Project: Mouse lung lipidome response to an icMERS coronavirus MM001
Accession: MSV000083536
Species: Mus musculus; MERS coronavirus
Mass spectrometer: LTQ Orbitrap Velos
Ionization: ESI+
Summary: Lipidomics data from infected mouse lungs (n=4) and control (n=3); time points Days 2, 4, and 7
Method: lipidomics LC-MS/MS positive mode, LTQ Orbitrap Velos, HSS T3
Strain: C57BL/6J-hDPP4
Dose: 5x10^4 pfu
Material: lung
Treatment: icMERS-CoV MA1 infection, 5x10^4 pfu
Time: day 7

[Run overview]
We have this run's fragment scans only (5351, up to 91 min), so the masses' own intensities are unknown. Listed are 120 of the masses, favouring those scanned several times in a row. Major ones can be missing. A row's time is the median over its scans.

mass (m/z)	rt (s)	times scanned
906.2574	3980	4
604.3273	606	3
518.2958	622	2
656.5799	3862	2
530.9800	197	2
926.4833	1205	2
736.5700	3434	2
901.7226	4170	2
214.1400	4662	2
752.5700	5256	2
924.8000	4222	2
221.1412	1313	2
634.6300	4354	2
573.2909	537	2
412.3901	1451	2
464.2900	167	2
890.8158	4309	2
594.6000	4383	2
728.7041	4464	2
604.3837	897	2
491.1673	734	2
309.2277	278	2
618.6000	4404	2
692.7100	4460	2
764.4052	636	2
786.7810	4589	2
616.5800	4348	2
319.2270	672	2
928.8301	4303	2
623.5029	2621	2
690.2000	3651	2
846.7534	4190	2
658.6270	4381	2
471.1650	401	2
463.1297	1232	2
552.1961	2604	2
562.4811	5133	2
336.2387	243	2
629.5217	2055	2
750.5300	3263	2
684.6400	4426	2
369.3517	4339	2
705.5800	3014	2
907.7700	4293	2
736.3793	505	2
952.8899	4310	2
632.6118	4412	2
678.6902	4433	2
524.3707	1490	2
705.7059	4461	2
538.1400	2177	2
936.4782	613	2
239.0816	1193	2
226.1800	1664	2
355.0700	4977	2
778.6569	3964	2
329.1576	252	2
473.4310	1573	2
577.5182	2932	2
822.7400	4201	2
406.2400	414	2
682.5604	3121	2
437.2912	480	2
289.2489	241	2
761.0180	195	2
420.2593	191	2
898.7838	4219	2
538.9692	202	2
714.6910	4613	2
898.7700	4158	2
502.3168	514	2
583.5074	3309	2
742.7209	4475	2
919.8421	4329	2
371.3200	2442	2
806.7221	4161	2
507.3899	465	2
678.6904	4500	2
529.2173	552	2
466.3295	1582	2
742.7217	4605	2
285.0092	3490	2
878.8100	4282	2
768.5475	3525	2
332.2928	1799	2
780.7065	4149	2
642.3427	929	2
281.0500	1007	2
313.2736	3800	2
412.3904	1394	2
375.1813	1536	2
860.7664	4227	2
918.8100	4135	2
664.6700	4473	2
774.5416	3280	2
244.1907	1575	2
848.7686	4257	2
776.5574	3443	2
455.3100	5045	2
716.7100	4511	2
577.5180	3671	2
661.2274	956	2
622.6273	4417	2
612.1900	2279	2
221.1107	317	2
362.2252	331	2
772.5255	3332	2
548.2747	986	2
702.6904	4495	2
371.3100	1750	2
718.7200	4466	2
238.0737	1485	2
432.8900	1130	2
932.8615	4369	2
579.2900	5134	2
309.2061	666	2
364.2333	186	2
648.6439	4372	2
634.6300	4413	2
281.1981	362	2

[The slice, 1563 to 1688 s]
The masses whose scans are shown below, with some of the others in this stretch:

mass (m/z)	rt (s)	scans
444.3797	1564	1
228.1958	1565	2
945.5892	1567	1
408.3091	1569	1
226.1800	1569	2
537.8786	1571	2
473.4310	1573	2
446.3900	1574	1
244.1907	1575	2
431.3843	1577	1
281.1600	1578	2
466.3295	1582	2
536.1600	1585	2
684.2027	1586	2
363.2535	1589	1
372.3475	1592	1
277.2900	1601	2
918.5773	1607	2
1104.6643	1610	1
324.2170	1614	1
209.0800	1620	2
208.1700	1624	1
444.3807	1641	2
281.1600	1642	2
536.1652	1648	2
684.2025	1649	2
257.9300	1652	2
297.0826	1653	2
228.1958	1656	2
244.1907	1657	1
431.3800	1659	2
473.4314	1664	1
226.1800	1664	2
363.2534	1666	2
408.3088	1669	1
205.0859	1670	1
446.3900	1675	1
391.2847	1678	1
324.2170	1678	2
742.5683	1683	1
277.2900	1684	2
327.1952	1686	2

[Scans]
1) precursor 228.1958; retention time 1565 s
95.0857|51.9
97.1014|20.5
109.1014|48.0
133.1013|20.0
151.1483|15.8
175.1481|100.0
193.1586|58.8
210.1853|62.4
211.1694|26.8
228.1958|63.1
The ion is C13H26NO2+. Likely class: Fatty Acyls.
Fragment ions: 228.1958 = C13H26NO2+ precursor; 211.1694 = C13H23O2+ (loss of NH3); 210.1853 = C13H24NO+ (loss of H2O); 193.1586 = C13H21O+ (loss of H2O + NH3); 175.1481 = C13H19+ (loss of 2 H2O + NH3); 151.1483 = C11H19+ (loss of C2H7NO2); 133.1013 = C10H13+; 109.1014 = C8H13+; 97.1014 = C7H13+; 95.0857 = C7H11+

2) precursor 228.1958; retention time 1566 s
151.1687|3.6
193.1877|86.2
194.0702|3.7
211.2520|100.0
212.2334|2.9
Ion formula probably C13H26NO2+. Much of the strong signal is not assigned to this ion.

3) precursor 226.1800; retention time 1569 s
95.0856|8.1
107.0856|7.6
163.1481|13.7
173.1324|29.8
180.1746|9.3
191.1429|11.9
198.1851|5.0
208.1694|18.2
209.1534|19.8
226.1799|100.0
The ion is C13H24NO2+.
Fragment ions: 226.1799 = C13H24NO2+ precursor; 209.1534 = C13H21O2+ (loss of NH3); 208.1694 = C13H22NO+ (loss of H2O); 198.1851 = C12H24NO+ (loss of CO); 191.1429 = C13H19O+ (loss of H2O + NH3); 180.1746 = C12H22N+ (loss of CH2O2); 173.1324 = C13H17+ (loss of 2 H2O + NH3); 163.1481 = C12H19+ (loss of CH5NO2); 107.0856 = C8H11+; 95.0856 = C7H11+

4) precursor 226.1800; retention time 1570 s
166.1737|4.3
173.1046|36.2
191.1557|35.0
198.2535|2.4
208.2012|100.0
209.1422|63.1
Ion formula probably C13H24NO2+. Much of the strong signal is not assigned to this ion.

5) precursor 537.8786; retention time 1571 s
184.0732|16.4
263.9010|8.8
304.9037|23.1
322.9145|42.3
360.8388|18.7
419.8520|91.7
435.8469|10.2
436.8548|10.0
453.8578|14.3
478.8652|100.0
Likely inorganic or metal-containing ion.

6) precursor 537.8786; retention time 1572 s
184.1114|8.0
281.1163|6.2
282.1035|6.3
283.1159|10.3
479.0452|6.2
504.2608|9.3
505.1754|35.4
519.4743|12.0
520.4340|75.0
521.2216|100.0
Likely inorganic or metal-containing ion. A better scan would help confirm this.

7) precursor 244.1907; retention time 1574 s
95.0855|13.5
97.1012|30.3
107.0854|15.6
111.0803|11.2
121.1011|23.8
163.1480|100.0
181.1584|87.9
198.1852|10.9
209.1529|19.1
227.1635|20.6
The ion is C13H26NO3+.
Fragment ions: 227.1635 = C13H23O3+ (loss of NH3); 209.1529 = C13H21O2+ (loss of H2O + NH3); 198.1852 = C12H24NO+ (loss of CH2O2); 181.1584 = C12H21O+ (loss of CH5NO2); 163.1480 = C12H19+; 121.1011 = C9H13+; 111.0803 = C7H11O+; 107.0854 = C8H11+; 97.1012 = C7H13+; 95.0855 = C7H11+

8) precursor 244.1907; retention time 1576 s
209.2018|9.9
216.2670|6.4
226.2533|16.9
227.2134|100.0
The ion is C13H26NO3+. A better scan would help confirm this. Much of the strong signal is not assigned to this ion.

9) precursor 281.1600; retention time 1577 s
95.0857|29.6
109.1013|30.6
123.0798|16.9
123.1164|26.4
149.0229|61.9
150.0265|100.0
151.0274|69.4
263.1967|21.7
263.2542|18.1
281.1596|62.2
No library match. Formula: undetermined.

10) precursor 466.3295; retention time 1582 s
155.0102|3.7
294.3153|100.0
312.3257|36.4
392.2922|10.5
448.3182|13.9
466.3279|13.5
Likely formula C23H48NO6P ([M+H]+, ion C23H49NO6P+). Likely class: Glycerophospholipids.
Fragment ions: 466.3279 = C23H49NO6P+ precursor; 448.3182 = C23H47NO5P+ (loss of H2O); 392.2922 = C20H43NO4P+ (loss of C3H6O2); 312.3257 = C20H42NO+; 294.3153 = C20H40N+

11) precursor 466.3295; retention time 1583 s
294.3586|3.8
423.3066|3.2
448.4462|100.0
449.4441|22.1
The ion is C23H49NO6P+. A better scan would help confirm this. Much of the strong signal is not assigned to this ion.

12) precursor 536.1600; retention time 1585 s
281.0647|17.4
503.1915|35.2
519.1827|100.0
Likely siloxane background ion. A better scan would help confirm this.

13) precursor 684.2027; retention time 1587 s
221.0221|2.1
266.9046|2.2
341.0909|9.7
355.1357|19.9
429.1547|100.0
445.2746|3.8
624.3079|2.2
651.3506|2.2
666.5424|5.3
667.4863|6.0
Likely siloxane background ion. A better scan would help confirm this.

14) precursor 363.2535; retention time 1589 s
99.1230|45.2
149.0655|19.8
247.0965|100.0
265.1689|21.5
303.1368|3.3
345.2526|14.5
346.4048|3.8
Ion formula probably C22H35O4+. A better scan would help confirm this. Much of the strong signal is not assigned to this ion.

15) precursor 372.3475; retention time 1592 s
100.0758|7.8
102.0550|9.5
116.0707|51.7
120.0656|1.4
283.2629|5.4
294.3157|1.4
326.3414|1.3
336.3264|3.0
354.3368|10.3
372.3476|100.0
Likely formula C22H45NO3 ([M+H]+, ion C22H46NO3+).
Structure candidates for C22H45NO3 [M+H]+, most likely first: CCCCCCCCCCCCCCCCCCNC(C(=O)O)C(C)O: 35%; CCCCCCCCCCCCCCCCCC[N+](C)([O-])CCC(=O)O (in silico): 3%; something else: 62%
Fragment ions: 372.3476 = C22H46NO3+ precursor; 354.3368 = C22H44NO2+ (loss of H2O); 336.3264 = C22H42NO+ (loss of 2 H2O); 283.2629 = C18H35O2+ (loss of C4H11NO); 116.0707 = C5H10NO2+; 102.0550 = C4H8NO2+; 100.0758 = C5H10NO+

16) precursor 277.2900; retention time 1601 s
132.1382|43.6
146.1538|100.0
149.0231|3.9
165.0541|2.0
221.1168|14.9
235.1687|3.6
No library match. Formula: undetermined.

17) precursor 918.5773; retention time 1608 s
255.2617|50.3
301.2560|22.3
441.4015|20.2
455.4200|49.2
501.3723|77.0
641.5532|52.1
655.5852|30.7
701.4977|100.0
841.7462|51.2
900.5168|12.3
Ion formula probably C47H84NO16+.

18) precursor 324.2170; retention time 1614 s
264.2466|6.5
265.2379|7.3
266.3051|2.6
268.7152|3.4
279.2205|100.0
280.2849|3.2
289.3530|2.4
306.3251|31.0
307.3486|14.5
Ion formula probably C18H30NO4+.
Fragment ions: 279.2205 = C17H29NO2+•

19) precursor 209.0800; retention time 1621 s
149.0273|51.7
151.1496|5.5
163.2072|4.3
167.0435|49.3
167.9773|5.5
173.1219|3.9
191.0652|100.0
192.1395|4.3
Likely formula C11H12O4 ([M+H]+, ion C11H13O4+). Much of the strong signal is not assigned to this ion.

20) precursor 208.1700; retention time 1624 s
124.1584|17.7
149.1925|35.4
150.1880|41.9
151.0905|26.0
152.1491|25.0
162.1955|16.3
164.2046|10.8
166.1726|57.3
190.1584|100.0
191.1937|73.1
Ion formula probably C13H22NO+. Much of the strong signal is not assigned to this ion.

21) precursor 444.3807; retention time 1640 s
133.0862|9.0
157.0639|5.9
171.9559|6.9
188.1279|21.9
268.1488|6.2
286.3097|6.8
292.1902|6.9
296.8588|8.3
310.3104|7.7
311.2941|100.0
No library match. Formula candidates: C29H50NO2+, score 0.20; C24H50N3O4+, score 0.08.

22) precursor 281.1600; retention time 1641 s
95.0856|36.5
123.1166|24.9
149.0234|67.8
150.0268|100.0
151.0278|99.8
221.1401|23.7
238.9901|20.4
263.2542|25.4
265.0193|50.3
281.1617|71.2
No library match. Formula: undetermined. Precursor loses C2H4O2 to 221.1401.

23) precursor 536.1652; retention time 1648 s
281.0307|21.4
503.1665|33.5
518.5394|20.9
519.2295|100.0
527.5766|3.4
Likely siloxane background ion. A better scan would help confirm this.

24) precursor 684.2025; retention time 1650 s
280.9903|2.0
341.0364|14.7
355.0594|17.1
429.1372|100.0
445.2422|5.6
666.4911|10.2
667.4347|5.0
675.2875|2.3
Likely siloxane background ion. A better scan would help confirm this.

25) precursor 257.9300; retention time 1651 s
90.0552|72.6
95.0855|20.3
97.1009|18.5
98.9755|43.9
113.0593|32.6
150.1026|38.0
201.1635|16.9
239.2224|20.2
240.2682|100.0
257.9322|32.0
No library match. Formula: undetermined.

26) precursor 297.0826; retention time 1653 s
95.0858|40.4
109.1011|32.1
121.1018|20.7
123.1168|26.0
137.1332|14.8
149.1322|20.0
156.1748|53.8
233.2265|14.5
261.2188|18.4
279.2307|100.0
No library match. Formula: undetermined. Low-mass fragments fit 95.0858 C7H11+.

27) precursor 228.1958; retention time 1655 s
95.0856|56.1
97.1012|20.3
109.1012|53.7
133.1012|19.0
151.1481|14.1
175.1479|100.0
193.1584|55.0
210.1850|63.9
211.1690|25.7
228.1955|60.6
The ion is C13H26NO2+. Likely class: Fatty Acyls.
Fragment ions: 228.1955 = C13H26NO2+ precursor; 211.1690 = C13H23O2+ (loss of NH3); 210.1850 = C13H24NO+ (loss of H2O); 193.1584 = C13H21O+ (loss of H2O + NH3); 175.1479 = C13H19+ (loss of 2 H2O + NH3); 151.1481 = C11H19+ (loss of C2H7NO2); 133.1012 = C10H13+; 109.1012 = C8H13+; 97.1012 = C7H13+; 95.0856 = C7H11+

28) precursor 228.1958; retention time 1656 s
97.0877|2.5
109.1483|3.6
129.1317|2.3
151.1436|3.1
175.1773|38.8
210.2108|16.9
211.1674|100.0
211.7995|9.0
The ion is C13H26NO2+. A better scan would help confirm this.

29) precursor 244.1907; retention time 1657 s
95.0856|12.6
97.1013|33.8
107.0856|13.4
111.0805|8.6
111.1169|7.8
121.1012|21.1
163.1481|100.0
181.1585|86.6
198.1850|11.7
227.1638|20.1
The ion is C13H26NO3+.
Fragment ions: 227.1638 = C13H23O3+ (loss of NH3); 198.1850 = C12H24NO+ (loss of CH2O2); 181.1585 = C12H21O+ (loss of CH5NO2); 163.1481 = C12H19+; 121.1012 = C9H13+; 111.1169 = C8H15+; 111.0805 = C7H11O+; 107.0856 = C8H11+; 97.1013 = C7H13+; 95.0856 = C7H11+

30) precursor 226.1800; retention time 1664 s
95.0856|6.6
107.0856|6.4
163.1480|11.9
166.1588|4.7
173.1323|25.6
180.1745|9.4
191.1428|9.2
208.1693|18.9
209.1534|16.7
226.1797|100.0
The ion is C13H24NO2+.
Fragment ions: 226.1797 = C13H24NO2+ precursor; 209.1534 = C13H21O2+ (loss of NH3); 208.1693 = C13H22NO+ (loss of H2O); 191.1428 = C13H19O+ (loss of H2O + NH3); 180.1745 = C12H22N+ (loss of CH2O2); 173.1323 = C13H17+ (loss of 2 H2O + NH3); 166.1588 = C11H20N+ (loss of C2H4O2); 163.1480 = C12H19+ (loss of CH5NO2); 107.0856 = C8H11+; 95.0856 = C7H11+

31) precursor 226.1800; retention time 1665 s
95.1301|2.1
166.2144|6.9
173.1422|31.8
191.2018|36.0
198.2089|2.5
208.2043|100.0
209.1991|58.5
The ion is C13H24NO2+. A better scan would help confirm this. Much of the strong signal is not assigned to this ion.

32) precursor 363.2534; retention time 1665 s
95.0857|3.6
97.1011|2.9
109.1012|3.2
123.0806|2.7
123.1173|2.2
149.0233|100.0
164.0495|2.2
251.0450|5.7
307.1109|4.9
Likely formula C22H34O4 ([M+H]+, ion C22H35O4+). Likely class: Benzene and substituted derivatives.
Structure candidates for C22H34O4 [M+H]+, most likely first: Diheptyl phthalate, CCCCCCCOC(=O)c1ccccc1C(=O)OCCCCCCC: 9%; 2-tetradecoxycarbonylbenzoic acid, CCCCCCCCCCCCCCOC(=O)c1ccccc1C(=O)O: 5%; Diisoheptyl phthalate, CC(C)CCCCOC(=O)c1ccccc1C(=O)OCCCCC(C)C: 4%; something else: 82%
Fragment ions: 149.0233 = C8H5O3+

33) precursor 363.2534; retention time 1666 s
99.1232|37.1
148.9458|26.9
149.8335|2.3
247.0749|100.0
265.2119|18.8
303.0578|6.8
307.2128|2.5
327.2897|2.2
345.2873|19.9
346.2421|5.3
The ion is C22H35O4+. A better scan would help confirm this. Much of the strong signal is not assigned to this ion.

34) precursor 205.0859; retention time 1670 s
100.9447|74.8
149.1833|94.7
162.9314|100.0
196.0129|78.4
Ion formula probably C12H13O3+.

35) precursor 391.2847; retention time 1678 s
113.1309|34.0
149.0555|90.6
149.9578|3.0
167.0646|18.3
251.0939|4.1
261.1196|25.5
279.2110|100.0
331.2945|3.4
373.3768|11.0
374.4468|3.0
Ion formula probably C24H39O4+. Much of the strong signal is not assigned to this ion.

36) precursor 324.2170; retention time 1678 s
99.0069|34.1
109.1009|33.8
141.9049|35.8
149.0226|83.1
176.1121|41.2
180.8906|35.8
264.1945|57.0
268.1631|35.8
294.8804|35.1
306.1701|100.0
Ion formula probably C18H30NO4+.

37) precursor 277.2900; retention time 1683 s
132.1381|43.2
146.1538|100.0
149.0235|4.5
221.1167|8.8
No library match. Formula: undetermined.

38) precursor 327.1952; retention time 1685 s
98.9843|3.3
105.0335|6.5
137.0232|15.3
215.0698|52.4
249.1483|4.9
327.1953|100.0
C21H26O3, seen as [M+H]+; assigned to Octabenzone, CCCCCCCCOc1ccc(C(=O)c2ccccc2)c(O)c1. Likely class: Benzene and substituted derivatives.
Structure candidates for C21H26O3 [M+H]+, most likely first: Octabenzone, CCCCCCCCOc1ccc(C(=O)c2ccccc2)c(O)c1: 94%; something else: 6%
Fragment ions: 327.1953 = C21H27O3+ precursor; 249.1483 = C15H21O3+ (loss of C6H6); 215.0698 = C13H11O3+ (piece *Oc1ccc(C(=O)c2ccccc2)c(O)c1); 137.0232 = C7H5O3+; 105.0335 = C7H5O+ benzoyl

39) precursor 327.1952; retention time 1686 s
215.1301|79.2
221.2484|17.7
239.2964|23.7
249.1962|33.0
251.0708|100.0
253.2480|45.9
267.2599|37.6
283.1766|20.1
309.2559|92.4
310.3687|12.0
The ion is C21H27O3+. A better scan would help confirm this.

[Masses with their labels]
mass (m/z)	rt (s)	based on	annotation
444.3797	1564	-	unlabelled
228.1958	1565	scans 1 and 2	C13H26NO2+
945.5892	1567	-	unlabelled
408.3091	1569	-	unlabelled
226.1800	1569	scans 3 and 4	C13H24NO2+
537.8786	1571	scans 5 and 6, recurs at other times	probably an inorganic or metal-containing ion (perhaps background, or a peak's tail)
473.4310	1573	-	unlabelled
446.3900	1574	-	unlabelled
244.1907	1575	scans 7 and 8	C13H26NO3+
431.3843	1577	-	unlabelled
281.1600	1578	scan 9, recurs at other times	unlabelled (perhaps background, or a peak's tail)
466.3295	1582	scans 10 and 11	probably C23H48NO6P [M+H]+
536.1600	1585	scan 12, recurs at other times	probably a siloxane background ion (perhaps background, or a peak's tail)
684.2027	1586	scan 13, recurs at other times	probably a siloxane background ion (perhaps background, or a peak's tail)
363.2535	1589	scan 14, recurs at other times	tentatively C22H35O4+ (the spectrum may be mixed) (perhaps background, or a peak's tail)
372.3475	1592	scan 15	probably C22H45NO3 [M+H]+
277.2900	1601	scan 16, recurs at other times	unlabelled (perhaps background, or a peak's tail)
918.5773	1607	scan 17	tentatively C47H84NO16+
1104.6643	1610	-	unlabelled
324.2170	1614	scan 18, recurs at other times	tentatively C18H30NO4+ (perhaps background, or a peak's tail)
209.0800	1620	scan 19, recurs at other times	probably C11H12O4 [M+H]+ (the spectrum may be mixed) (perhaps background, or a peak's tail)
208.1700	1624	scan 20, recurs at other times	tentatively C13H22NO+ (the spectrum may be mixed) (perhaps background, or a peak's tail)
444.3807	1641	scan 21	unlabelled
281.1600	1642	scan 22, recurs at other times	unlabelled (perhaps background, or a peak's tail)
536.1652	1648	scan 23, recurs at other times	probably a siloxane background ion (perhaps background, or a peak's tail)
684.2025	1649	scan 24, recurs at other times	probably a siloxane background ion (perhaps background, or a peak's tail)
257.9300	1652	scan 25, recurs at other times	unlabelled (perhaps background, or a peak's tail)
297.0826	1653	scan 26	unlabelled
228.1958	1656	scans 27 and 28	C13H26NO2+
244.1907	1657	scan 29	C13H26NO3+
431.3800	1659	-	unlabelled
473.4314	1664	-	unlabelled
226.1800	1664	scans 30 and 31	C13H24NO2+
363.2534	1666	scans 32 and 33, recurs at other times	probably C22H34O4 [M+H]+ (perhaps background, or a peak's tail)
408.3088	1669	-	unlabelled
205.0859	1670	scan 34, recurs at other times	tentatively C12H13O3+ (perhaps background, or a peak's tail)
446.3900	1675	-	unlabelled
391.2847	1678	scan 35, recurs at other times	tentatively C24H39O4+ (the spectrum may be mixed) (perhaps background, or a peak's tail)
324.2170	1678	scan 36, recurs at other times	tentatively C18H30NO4+ (perhaps background, or a peak's tail)
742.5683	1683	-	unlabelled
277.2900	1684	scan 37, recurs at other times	unlabelled (perhaps background, or a peak's tail)
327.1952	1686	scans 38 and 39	Octabenzone, C21H26O3 [M+H]+, usually a lab contaminant